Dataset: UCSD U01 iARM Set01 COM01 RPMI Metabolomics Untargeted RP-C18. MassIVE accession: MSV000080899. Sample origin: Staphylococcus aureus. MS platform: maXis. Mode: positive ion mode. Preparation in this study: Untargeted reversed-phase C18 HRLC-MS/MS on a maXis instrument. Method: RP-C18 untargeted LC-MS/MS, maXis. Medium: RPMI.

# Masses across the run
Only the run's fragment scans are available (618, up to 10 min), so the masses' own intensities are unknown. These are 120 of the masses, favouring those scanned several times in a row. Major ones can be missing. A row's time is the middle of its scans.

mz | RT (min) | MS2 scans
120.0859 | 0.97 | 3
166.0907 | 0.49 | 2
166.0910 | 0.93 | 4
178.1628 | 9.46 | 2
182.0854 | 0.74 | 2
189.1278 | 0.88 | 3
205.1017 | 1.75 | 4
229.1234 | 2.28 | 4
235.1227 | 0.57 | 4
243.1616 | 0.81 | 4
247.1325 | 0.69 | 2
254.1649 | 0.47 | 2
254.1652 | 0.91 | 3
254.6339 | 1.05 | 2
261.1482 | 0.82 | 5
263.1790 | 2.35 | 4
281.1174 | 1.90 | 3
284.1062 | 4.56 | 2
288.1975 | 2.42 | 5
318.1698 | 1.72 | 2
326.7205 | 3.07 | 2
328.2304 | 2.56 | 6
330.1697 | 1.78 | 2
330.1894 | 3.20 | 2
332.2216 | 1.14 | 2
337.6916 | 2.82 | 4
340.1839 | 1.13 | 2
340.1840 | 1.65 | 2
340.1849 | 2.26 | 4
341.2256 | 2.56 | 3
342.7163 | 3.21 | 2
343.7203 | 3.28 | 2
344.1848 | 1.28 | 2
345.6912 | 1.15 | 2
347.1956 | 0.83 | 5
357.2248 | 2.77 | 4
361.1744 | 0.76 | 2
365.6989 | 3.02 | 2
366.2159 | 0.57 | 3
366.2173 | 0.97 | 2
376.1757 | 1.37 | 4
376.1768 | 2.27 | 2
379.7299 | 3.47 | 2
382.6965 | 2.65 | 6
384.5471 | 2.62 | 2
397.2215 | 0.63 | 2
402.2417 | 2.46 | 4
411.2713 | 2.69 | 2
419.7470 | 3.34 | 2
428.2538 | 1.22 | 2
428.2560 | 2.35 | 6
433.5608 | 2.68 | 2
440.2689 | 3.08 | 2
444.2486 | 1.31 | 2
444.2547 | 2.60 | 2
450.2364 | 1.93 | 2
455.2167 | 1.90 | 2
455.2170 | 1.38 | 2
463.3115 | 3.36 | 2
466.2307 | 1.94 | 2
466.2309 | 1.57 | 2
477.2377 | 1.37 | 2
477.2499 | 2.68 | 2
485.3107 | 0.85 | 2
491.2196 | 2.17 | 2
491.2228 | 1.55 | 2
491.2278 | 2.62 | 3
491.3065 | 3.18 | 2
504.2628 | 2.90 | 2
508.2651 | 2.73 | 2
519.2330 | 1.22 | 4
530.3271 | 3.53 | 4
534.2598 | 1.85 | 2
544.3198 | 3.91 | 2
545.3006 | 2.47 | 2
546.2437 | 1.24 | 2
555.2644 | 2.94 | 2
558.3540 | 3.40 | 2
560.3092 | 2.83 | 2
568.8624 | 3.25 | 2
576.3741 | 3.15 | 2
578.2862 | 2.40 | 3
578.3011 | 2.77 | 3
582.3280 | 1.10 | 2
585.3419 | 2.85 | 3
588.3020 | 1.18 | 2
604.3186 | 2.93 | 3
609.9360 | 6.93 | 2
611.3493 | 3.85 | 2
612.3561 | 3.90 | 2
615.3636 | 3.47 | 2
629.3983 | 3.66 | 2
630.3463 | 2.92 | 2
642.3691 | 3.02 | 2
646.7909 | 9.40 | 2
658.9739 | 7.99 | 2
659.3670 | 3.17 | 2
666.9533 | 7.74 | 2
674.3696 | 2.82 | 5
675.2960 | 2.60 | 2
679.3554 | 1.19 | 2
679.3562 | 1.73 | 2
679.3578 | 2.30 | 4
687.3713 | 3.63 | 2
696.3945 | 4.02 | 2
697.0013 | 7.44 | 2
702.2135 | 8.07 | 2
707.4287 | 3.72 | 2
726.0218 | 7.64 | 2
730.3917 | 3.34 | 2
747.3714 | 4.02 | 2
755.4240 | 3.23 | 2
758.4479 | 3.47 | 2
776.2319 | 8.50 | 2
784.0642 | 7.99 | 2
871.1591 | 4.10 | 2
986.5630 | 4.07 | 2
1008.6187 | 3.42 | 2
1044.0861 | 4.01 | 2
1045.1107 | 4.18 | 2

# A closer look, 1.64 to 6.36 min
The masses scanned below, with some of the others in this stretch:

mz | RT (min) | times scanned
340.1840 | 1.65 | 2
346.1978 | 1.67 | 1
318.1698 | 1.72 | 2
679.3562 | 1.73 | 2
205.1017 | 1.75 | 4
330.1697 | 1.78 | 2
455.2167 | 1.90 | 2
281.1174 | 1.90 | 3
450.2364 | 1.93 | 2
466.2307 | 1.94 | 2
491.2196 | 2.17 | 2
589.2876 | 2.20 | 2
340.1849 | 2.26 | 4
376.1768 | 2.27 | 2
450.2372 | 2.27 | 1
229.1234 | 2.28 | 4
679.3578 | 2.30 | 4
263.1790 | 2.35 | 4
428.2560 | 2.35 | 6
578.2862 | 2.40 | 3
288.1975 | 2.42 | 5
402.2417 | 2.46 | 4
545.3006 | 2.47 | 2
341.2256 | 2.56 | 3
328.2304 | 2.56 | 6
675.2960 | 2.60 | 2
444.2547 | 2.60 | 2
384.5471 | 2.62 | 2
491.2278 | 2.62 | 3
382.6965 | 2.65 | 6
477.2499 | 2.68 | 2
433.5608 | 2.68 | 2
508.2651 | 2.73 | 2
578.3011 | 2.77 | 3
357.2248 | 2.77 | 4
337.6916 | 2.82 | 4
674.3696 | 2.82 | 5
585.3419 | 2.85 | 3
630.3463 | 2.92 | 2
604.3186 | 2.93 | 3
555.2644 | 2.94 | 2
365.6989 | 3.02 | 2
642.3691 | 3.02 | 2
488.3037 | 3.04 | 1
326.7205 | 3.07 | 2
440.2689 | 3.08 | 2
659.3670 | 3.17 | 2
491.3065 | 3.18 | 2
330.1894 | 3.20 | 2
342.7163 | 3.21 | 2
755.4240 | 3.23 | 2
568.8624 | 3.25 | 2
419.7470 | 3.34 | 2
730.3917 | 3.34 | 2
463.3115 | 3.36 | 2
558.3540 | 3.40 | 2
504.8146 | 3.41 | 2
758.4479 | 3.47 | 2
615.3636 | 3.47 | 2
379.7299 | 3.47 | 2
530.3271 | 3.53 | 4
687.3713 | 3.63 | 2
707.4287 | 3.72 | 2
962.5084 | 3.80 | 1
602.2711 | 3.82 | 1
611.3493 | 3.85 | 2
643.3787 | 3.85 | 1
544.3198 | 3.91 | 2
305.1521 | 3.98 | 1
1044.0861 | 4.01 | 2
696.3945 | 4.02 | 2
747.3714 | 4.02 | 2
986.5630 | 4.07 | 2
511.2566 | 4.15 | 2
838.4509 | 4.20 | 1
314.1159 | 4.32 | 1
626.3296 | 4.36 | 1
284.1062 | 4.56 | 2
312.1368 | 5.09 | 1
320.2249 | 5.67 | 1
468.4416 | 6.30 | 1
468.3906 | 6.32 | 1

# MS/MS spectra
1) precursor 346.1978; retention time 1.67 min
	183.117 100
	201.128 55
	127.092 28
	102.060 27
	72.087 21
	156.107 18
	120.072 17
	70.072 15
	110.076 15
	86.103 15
Best ion formula, uncertain: C15H28N3O6+. Much of the strong signal is not assigned to this ion.

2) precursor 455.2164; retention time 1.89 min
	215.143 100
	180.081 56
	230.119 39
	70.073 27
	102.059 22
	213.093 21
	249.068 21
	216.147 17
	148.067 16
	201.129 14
Best ion formula, uncertain: C20H31N4O8+. This spectrum alone may not be enough to confirm it.
Peak assignments: 230.119 C14H16NO2+; 215.143 C15H19O+; 213.093 C14H13O2+; 201.129 C14H17O+; 180.081 C13H10N+

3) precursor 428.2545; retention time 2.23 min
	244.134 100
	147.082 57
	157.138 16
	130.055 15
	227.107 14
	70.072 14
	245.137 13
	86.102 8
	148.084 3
Best ion formula, uncertain: C19H34N5O6+. Much of the strong signal is not assigned to this ion.

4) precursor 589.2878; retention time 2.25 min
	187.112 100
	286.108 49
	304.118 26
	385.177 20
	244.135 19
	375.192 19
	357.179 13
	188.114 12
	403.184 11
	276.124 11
Best ion formula, uncertain: C24H41N6O11+.
Peak assignments: 385.177 C21H25N2O5+; 375.192 C20H27N2O5+; 244.135 C15H18NO2+; 187.112 C13H15O+

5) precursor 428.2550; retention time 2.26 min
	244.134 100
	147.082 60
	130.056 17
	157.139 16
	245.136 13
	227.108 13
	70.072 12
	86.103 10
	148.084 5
Best ion formula, uncertain: C19H34N5O6+. Much of the strong signal is not assigned to this ion.

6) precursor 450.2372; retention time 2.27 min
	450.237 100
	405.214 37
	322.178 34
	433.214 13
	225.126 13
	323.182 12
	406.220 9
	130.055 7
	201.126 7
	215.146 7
Likely formula C19H33N5O6 ([M+Na]+, ion C19H33N5NaO6+). Class: Polypeptides.
Peak assignments: 450.237 precursor; 405.214 C18H30N4NaO5+ (loss of CH3NO); 215.146 C15H19O+

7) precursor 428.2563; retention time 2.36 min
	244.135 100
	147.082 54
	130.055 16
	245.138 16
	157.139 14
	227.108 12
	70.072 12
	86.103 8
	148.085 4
Elutes with scan 6, and the two masses fit one molecule, C19H33N5O6, as [M+Na]+ there and [M+H]+ here. So this ion is probably C19H34N5O6+.

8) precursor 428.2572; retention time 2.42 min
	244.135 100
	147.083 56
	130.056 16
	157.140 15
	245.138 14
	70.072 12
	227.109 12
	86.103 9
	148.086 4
Comes out with scan 6, and together they fit one molecule, C19H33N5O6, as [M+Na]+ there and [M+H]+ here. The ion is then C19H34N5O6+.

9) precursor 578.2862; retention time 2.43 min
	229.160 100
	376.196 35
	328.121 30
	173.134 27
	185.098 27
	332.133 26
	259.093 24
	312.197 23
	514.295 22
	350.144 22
Likely formula C24H43N5O9S ([M+H]+, ion C24H44N5O9S+). This scan alone may not settle the call.
Peak assignments: 350.144 C14H24NO9+; 332.133 C14H22NO8+; 185.098 C13H13O+

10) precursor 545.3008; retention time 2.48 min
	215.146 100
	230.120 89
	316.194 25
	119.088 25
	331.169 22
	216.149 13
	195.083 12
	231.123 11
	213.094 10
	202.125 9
Likely formula C23H40N6O9 ([M+H]+, ion C23H41N6O9+). This scan alone may not settle the call.
Candidates for C23H40N6O9 [M+H]+, with the chance of each: CC(C)C(NC(=O)C1CCCN1C(=O)C(NC(=O)C(CCC(N)=O)NC(=O)C(N)C(C)O)C(C)O)C(=O)O (in silico), p=18%; other, p=82%
Peak assignments: 331.169 C11H27N2O9+; 230.120 C14H16NO2+; 215.146 C15H19O+

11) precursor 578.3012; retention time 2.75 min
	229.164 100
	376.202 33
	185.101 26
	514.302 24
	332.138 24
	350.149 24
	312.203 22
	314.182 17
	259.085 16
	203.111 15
Best ion formula, uncertain: C24H44N5O11+. This ion alone may not settle the call.
Peak assignments: 376.202 C11H30N5O9+; 350.149 C8H24N5O10+; 332.138 C8H22N5O9+; 229.164 C10H21N4O2+

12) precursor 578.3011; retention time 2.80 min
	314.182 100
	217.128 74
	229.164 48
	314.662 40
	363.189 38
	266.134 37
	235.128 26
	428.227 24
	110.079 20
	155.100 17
Best ion formula, uncertain: C24H44N5O11+. This ion alone may not settle the call.
Peak assignments: 363.189 C14H27N4O7+; 266.134 C9H20N3O6+; 235.128 C9H19N2O5+; 229.164 C10H21N4O2+; 217.128 C8H17N4O3+

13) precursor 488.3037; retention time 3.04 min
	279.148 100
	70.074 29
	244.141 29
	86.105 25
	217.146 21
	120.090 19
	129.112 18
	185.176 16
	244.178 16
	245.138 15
Unassigned.

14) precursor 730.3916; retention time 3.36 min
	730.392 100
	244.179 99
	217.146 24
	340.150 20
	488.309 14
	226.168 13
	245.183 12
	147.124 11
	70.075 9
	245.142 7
Not annotated.

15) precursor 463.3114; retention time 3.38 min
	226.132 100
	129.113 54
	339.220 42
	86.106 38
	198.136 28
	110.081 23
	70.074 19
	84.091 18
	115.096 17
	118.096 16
Unassigned.

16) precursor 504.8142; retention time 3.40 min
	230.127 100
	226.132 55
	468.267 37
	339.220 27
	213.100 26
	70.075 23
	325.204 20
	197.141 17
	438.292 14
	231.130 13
Not annotated.

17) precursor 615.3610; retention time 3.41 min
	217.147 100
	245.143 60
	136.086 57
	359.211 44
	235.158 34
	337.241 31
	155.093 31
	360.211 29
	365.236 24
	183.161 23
No annotation.

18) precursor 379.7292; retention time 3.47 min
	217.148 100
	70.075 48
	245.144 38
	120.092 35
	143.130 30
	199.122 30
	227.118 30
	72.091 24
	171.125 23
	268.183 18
No confident match or formula.

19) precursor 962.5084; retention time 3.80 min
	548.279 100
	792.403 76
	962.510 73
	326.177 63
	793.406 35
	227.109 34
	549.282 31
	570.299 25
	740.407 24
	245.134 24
Likely formula C48H67N9O12 ([M+H]+, ion C48H68N9O12+). This scan alone may not settle the call.
Candidates for C48H67N9O12 [M+H]+, with the chance of each: CC(NC(=O)C(N)C(C)C)C(=O)N1CCCC1C(=O)NC(Cc1ccccc1)C(=O)N1CCCC1C(=O)NC(CCC(=O)O)C(=O)NC(C(=O)NC(Cc1ccccc1)C(=O)NCC(=O)O)C(C)C (in silico), p=10%; other, p=90%

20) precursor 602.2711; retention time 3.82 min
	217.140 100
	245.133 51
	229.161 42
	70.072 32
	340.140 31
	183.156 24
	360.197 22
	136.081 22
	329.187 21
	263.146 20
Likely formula C29H39N5O7S ([M+H]+, ion C29H40N5O7S+). This scan alone may not settle the call.
Candidates for C29H39N5O7S [M+H]+, with the chance of each: CSCCC(NC(=O)C1CCC(=O)N1)C(=O)N1CCCC1C(=O)NC(Cc1ccccc1)C(=O)N1CCCC1C(=O)O (in silico), p=16%; other, p=84%

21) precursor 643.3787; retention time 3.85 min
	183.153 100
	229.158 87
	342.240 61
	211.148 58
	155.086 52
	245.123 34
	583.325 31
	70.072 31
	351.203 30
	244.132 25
Best ion formula, uncertain: C33H51N6O7+. This spectrum alone may not be enough to confirm it.
Peak assignments: 583.325 C30H43N6O6+ (loss of C3H8O); 229.158 C16H21O+; 211.148 C16H19+; 155.086 C12H11+

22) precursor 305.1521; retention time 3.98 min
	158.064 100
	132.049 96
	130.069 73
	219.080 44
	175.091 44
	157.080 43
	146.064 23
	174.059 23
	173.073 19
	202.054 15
Ranked ion formulas (unconfirmed): C13H25N2O4S+ 0.34.

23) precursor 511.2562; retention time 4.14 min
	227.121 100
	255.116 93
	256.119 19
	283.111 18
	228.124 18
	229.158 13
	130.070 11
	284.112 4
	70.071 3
Likely formula C27H34N4O6 ([M+H]+, ion C27H35N4O6+).

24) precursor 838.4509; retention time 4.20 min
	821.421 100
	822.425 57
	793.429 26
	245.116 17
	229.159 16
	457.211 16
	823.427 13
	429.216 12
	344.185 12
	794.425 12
Mass differences fit NH3 to 821.421, CH3NO to 793.429.

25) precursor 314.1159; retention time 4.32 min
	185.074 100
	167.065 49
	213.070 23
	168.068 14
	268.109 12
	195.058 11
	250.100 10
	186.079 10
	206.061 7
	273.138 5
Best ion formula, uncertain: C16H16N3O4+. This scan alone may not settle the call. Much of the strong signal is not assigned to this ion.

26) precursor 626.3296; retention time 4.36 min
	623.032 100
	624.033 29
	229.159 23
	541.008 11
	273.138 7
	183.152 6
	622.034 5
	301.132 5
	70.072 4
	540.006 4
Likely formula C31H43N7O7 ([M+H]+, ion C31H44N7O7+). Much of the strong signal is not assigned to this ion.

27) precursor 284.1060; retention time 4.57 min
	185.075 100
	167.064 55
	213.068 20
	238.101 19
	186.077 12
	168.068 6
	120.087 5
Best ion formula, uncertain: C15H14N3O3+. This scan alone may not settle the call. Much of the strong signal is not assigned to this ion.

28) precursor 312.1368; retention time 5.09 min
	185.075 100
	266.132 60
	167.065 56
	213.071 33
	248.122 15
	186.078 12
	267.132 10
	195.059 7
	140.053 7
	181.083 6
Best ion formula, uncertain: C17H18N3O3+. This spectrum alone may not be enough to confirm it. Much of the strong signal is not assigned to this ion.

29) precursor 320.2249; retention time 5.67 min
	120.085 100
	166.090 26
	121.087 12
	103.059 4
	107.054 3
Best ion formula, uncertain: C19H30NO3+. This scan alone may not settle the call. Much of the strong signal is not assigned to this ion.

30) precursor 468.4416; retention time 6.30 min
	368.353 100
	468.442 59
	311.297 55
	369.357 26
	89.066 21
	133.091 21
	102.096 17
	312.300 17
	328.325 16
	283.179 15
Tentatively CCCCCCCCCCCCCCCCCC(=O)OCCN1C(C)(C)CC(O)CC1(C)C or a related isomer (C29H57NO3, [M+H]+). Class: Fatty Acyls.
Peak assignments: 468.442 precursor; 368.353 C23H46NO2+; 328.325 C20H42NO2+; 311.297 C20H39O2+

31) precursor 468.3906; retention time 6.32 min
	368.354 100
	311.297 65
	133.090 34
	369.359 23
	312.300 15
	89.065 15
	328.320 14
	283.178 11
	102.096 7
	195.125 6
Composition C24H54NO7+; not identified further. Class: Organooxygen compounds. This scan alone may not settle the call.
Peak assignments: 368.354 C23H46NO2+; 283.178 C12H27O7+

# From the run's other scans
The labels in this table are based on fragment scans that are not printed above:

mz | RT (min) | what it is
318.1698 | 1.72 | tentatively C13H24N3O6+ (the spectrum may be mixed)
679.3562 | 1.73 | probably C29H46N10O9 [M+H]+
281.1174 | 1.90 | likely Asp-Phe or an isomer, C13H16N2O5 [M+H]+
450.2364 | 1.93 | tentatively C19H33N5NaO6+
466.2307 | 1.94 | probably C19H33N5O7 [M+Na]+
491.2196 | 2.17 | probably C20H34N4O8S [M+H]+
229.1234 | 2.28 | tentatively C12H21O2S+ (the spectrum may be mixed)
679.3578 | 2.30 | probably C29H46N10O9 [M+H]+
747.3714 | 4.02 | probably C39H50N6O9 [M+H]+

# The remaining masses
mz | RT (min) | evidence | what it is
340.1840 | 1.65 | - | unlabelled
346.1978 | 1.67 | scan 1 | tentatively C15H28N3O6+ (the spectrum may be mixed)
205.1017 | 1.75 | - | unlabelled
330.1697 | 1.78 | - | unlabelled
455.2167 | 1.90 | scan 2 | tentatively C20H31N4O8+
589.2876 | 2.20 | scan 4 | tentatively C24H41N6O11+
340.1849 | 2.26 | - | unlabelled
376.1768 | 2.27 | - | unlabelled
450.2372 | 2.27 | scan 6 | probably C19H33N5O6 [M+Na]+
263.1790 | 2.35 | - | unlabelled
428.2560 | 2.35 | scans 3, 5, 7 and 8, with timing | probably [M+H]+ of the molecule that gives 450.2372 (C19H33N5O6)
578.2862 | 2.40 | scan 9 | probably C24H43N5O9S [M+H]+
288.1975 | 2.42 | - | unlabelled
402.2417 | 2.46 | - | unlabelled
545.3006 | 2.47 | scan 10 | probably C23H40N6O9 [M+H]+
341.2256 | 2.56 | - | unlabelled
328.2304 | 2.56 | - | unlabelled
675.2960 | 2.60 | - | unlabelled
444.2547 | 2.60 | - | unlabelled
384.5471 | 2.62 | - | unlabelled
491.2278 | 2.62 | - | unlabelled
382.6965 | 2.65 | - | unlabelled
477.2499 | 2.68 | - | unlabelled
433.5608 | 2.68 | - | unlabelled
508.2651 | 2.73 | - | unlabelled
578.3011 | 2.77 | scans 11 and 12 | tentatively C24H44N5O11+
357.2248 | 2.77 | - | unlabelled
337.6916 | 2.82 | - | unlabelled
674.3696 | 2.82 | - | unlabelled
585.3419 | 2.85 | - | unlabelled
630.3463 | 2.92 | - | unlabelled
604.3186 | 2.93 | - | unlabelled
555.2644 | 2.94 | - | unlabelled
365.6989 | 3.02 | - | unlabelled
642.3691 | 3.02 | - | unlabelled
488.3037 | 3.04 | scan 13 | unlabelled
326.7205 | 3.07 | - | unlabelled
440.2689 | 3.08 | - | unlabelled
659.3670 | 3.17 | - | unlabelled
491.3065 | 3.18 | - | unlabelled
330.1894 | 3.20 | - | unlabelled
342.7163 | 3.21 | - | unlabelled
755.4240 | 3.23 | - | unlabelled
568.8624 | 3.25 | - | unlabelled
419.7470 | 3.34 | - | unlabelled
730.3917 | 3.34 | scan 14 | unlabelled
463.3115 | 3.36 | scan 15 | unlabelled
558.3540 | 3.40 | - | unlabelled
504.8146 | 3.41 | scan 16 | unlabelled
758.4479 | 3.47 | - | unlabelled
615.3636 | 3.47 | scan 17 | unlabelled
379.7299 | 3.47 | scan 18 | unlabelled
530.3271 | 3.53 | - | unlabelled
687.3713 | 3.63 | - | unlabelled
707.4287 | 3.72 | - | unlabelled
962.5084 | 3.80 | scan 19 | probably C48H67N9O12 [M+H]+
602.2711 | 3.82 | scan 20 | probably C29H39N5O7S [M+H]+
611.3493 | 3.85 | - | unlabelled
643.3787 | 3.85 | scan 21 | tentatively C33H51N6O7+
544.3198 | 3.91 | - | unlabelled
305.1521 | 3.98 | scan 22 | unlabelled
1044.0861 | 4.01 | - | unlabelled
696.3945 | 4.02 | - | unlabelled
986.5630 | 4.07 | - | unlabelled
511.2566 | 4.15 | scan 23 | probably C27H34N4O6 [M+H]+
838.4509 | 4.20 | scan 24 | unlabelled
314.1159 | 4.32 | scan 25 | tentatively C16H16N3O4+ (the spectrum may be mixed)
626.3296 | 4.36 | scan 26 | probably C31H43N7O7 [M+H]+ (the spectrum may be mixed)
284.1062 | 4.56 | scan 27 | tentatively C15H14N3O3+ (the spectrum may be mixed)
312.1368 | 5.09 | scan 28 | tentatively C17H18N3O3+ (the spectrum may be mixed)
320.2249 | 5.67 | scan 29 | tentatively C19H30NO3+ (the spectrum may be mixed)
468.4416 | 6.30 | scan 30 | tentatively CCCCCCCCCCCCCCCCCC(=O)OCCN1C(C)(C)CC(O)CC1(C)C or an isomer, C29H57NO3 [M+H]+, usually a lab contaminant
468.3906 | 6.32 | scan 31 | probably C24H54NO7+

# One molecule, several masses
- At 2.27 min, 2 masses probably come from one molecule, C19H33N5O6: 450.2372 [M+Na]+ and 428.2560 [M+H]+.